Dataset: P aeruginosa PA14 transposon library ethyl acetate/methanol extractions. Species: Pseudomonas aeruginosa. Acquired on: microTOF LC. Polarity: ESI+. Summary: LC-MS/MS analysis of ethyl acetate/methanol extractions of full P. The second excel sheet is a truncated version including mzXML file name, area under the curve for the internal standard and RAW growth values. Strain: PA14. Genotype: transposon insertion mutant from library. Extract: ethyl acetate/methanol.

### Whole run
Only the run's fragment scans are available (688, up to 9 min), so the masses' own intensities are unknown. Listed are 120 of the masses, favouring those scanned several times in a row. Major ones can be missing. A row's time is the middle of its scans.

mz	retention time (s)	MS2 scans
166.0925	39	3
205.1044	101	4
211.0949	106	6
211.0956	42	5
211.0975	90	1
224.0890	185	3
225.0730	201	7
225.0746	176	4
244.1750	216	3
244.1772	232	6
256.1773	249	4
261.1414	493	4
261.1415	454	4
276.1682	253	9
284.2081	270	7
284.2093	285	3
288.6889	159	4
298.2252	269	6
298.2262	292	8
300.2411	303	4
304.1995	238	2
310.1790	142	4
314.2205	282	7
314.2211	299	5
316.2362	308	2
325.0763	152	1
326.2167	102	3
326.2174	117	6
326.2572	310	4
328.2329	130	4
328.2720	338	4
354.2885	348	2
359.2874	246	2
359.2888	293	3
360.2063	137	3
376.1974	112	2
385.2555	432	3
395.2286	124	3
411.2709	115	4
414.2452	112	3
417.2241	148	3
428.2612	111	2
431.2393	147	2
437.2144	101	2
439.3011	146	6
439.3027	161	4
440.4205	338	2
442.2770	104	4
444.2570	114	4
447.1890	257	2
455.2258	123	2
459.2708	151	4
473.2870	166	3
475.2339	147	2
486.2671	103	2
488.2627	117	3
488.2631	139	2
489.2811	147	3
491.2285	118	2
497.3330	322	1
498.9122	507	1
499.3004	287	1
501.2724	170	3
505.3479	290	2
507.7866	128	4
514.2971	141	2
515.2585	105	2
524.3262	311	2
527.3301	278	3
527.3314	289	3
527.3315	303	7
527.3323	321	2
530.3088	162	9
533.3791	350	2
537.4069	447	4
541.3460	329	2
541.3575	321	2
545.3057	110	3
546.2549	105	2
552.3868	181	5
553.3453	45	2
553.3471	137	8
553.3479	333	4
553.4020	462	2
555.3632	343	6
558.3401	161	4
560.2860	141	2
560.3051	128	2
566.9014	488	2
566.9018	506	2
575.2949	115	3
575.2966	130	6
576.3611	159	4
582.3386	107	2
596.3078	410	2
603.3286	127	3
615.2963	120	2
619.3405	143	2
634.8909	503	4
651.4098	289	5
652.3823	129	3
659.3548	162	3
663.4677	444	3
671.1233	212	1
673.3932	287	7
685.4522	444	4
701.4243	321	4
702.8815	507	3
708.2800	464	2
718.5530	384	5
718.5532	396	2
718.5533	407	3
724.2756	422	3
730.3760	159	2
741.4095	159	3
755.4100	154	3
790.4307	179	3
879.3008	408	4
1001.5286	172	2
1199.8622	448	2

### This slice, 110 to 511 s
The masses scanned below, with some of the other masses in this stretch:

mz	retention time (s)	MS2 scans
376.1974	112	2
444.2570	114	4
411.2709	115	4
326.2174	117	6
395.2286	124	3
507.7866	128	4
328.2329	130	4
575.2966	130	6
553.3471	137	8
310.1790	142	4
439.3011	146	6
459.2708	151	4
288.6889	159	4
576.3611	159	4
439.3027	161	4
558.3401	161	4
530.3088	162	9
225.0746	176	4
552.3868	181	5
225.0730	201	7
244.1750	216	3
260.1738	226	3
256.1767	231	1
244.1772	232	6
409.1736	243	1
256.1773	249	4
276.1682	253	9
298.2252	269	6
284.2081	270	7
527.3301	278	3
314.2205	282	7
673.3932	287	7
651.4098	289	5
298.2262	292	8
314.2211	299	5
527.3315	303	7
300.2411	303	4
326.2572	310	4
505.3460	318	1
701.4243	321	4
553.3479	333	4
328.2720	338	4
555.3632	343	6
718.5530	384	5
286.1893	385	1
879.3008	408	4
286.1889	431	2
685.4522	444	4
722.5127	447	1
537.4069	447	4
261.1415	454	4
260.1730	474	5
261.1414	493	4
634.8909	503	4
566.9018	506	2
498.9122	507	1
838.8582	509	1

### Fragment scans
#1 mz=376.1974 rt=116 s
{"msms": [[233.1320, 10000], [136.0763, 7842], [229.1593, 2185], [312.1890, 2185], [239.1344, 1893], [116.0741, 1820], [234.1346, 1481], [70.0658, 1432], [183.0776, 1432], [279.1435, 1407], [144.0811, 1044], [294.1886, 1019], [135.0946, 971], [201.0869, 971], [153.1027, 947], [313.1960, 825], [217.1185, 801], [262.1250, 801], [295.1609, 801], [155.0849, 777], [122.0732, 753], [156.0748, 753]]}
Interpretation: Tentative composition C17H30NO8+. This spectrum alone may not be enough to confirm it.

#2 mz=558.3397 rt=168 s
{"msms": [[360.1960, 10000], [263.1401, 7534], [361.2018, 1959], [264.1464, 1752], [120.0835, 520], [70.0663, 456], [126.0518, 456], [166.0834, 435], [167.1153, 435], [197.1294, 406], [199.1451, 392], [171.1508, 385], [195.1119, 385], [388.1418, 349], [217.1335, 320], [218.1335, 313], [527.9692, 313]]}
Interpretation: Tentative composition C28H44N7O5+. Another ion of the same compound would help confirm this.
Assigned peaks:
70.0663 C4H8N+
167.1153 C4H15N4O3+
197.1294 C10H17N2O2+
360.1960 C13H26N7O5+

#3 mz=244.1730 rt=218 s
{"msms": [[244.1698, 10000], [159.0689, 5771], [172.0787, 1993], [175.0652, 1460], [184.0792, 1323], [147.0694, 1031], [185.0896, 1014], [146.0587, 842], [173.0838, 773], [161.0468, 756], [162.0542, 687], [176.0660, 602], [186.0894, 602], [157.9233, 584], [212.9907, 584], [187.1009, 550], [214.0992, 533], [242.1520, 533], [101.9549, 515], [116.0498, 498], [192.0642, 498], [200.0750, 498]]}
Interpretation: C16H22NO+; most likely C16H21NO as [M+H]+. No structure assigned. This scan alone may not settle the call.
Assigned peaks:
116.0498 C8H6N+
146.0587 C9H8NO+ (loss of C7H14)
186.0894 C12H12NO+ (loss of C4H10)
244.1698 precursor
Possible structures for C16H21NO [M+H]+ (probability):
HHQ, CCCCCCCc1cc(=O)c2ccccc2[nH]1, p=8%
2-(5-methylhexyl)-1H-quinolin-4-one, CC(C)CCCCc1cc(=O)c2ccccc2[nH]1, p=4%
something else, p=88%

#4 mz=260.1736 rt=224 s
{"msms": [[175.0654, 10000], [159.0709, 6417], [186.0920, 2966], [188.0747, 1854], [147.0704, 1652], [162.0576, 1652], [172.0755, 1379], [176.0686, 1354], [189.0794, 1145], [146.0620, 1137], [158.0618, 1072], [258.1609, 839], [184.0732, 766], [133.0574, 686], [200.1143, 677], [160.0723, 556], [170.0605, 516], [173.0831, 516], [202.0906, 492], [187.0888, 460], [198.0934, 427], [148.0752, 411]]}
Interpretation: Likely calcium adduct ion: CaC15H26N+.

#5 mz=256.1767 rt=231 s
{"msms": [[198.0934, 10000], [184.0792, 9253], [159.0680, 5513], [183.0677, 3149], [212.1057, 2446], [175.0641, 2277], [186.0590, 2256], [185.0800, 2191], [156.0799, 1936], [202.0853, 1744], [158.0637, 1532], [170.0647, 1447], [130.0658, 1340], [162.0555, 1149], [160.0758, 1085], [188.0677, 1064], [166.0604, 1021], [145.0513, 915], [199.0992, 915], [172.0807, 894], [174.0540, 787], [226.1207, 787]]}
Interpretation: Likely magnesium adduct ion: MgC13H25N2Na+.

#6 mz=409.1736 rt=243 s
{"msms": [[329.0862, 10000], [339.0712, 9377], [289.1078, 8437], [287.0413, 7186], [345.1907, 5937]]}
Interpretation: Tentative composition C21H26N2NaO5+.

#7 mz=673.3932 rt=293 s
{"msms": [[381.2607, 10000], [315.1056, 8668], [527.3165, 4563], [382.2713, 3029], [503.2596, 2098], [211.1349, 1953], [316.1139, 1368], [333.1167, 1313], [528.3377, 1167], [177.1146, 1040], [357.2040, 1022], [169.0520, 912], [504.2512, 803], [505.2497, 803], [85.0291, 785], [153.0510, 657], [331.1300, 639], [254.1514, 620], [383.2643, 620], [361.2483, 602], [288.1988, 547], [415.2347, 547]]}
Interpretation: Tentative composition C36H58NaO10+.
Assigned peaks:
85.0291 C4H5O2+
153.0510 C6H10NaO3+
211.1349 C12H19O3+

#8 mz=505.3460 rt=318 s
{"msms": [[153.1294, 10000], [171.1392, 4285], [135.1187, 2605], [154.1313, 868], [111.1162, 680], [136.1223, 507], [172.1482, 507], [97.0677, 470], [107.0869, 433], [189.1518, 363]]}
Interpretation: [M+H]+ of C26H48O9; probably Rha-C10-C10, CCCCCCCC(CC(=O)O)OC(=O)CC(CCCCCCC)OC1OC(C)C(O)C(O)C1O or a near isomer. Some main peaks are unassigned, so the spectrum may be mixed.

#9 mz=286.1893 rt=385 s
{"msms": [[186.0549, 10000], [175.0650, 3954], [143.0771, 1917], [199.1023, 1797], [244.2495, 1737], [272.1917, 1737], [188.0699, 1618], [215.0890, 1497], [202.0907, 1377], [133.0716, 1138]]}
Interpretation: Likely calcium adduct ion: CaC17H28N+. This scan alone may not settle the call.

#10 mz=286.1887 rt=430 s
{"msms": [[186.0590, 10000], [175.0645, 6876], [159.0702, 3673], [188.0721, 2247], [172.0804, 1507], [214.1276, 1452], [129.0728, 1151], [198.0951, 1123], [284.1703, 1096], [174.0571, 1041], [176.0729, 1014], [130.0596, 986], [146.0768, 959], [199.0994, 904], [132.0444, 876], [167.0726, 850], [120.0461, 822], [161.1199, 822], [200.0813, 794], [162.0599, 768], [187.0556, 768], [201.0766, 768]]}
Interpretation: Likely calcium adduct ion: CaC17H28N+. This scan alone may not settle the call.

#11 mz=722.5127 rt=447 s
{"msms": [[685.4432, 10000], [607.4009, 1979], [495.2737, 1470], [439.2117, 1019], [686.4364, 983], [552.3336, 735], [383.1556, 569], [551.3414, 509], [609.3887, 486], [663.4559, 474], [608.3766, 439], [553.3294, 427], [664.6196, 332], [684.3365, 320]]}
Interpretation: Tentative composition C39H74NNaO7P+. Another ion of the same compound would help confirm this. Some main peaks are unassigned, so the spectrum may be mixed.

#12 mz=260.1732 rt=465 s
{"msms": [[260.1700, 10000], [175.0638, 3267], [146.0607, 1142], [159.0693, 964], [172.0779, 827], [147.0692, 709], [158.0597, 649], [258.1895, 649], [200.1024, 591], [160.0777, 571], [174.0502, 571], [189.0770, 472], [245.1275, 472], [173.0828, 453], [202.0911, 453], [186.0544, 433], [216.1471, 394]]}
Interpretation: Likely calcium adduct ion: CaC15H26N+. This scan alone may not settle the call.

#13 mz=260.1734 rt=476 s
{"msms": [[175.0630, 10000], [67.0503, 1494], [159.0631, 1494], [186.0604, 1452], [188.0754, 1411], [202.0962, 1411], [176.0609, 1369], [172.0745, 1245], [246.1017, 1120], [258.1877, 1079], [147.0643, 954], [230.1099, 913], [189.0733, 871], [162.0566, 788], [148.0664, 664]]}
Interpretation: Likely calcium adduct ion: CaC15H26N+. This scan alone may not settle the call.

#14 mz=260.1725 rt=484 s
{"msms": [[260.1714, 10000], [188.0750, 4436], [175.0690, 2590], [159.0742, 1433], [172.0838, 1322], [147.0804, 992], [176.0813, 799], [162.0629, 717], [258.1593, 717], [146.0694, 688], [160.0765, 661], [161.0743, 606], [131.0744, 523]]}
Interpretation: Likely calcium adduct ion: CaC15H26N+. This scan alone may not settle the call.

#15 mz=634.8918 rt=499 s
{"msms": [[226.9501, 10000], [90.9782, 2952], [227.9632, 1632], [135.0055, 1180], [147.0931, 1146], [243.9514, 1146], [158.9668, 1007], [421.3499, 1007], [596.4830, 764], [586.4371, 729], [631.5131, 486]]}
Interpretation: Likely inorganic or metal-containing ion.

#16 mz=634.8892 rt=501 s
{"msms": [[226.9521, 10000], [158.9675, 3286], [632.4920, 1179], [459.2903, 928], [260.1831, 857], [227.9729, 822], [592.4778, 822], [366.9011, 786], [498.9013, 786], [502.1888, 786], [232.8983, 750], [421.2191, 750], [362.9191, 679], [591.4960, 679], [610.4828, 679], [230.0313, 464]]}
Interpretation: Likely inorganic or metal-containing ion. This scan alone may not settle the call.

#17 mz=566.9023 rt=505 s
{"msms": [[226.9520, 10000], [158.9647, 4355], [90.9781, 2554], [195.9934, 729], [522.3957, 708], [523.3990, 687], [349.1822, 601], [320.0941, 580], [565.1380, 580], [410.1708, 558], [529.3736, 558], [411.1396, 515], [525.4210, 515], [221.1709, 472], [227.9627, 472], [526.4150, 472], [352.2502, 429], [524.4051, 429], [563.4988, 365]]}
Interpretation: Likely inorganic or metal-containing ion.

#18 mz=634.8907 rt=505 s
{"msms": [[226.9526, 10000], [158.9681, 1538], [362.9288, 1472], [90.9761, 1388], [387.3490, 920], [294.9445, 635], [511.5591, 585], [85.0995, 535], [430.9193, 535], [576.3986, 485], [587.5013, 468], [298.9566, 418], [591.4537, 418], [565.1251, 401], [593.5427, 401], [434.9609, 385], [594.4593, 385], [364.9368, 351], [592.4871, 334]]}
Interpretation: Likely inorganic or metal-containing ion.

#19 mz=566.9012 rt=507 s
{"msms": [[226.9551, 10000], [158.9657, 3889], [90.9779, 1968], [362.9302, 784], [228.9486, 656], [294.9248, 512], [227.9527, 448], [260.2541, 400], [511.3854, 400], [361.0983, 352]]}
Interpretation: Likely inorganic or metal-containing ion.

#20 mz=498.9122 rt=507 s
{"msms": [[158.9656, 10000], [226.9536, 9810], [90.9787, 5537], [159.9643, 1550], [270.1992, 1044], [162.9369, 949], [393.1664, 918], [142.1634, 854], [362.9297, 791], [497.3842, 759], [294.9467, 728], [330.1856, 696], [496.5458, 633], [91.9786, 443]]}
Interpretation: Likely inorganic or metal-containing ion.

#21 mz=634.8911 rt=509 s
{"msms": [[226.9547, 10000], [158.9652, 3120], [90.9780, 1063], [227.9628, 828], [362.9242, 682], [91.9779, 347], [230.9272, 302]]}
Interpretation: Likely inorganic or metal-containing ion.

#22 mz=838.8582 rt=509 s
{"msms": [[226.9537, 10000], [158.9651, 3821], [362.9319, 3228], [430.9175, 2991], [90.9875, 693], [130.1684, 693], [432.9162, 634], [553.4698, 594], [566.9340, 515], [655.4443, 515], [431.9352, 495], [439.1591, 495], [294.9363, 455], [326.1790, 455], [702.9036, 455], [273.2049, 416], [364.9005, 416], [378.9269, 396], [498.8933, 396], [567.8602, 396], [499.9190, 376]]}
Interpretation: Likely salt cluster ion: C12H8O20F6Na11+.

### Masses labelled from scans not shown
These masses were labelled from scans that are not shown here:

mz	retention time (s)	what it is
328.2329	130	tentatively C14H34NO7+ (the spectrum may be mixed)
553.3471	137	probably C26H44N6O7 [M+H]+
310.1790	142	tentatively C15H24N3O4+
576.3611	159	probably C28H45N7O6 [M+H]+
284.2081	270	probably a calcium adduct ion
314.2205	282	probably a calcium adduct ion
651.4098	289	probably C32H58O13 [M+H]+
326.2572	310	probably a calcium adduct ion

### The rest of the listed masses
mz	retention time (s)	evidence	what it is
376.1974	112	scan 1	tentatively C17H30NO8+
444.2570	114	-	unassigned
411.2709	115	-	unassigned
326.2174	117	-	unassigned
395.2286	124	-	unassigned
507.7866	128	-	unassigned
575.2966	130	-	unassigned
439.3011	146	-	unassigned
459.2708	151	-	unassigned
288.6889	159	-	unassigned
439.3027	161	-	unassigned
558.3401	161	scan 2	tentatively C28H44N7O5+
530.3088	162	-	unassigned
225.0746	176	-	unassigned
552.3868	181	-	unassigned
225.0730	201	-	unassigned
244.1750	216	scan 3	probably C16H21NO [M+H]+
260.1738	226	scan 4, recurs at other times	probably a calcium adduct ion (perhaps background, or a peak's tail)
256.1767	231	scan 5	probably a magnesium adduct ion
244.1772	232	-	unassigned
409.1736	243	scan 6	tentatively C21H26N2NaO5+
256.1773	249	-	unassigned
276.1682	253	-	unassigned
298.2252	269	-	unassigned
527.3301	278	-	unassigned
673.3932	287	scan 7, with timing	tentatively C36H58NaO10+, though it may just be [M+Na]+ of the molecule that gives 651.4098 (C32H58O13)
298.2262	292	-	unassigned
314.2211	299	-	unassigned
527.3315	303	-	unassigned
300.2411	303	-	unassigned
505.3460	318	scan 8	likely Rha-C10-C10 or an isomer, C26H48O9 [M+H]+ (the spectrum may be mixed)
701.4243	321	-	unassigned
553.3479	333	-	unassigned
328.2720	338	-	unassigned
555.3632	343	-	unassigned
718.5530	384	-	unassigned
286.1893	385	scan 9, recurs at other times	probably a calcium adduct ion (perhaps background, or a peak's tail)
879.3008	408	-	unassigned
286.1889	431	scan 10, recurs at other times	probably a calcium adduct ion (perhaps background, or a peak's tail)
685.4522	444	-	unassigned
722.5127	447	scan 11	tentatively C39H74NNaO7P+ (the spectrum may be mixed)
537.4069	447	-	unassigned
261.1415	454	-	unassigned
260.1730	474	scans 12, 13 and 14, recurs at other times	probably a calcium adduct ion (perhaps background, or a peak's tail)
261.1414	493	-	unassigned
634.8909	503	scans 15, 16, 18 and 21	probably an inorganic or metal-containing ion
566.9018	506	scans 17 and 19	probably an inorganic or metal-containing ion
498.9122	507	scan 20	probably an inorganic or metal-containing ion
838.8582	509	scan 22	probably a salt cluster ion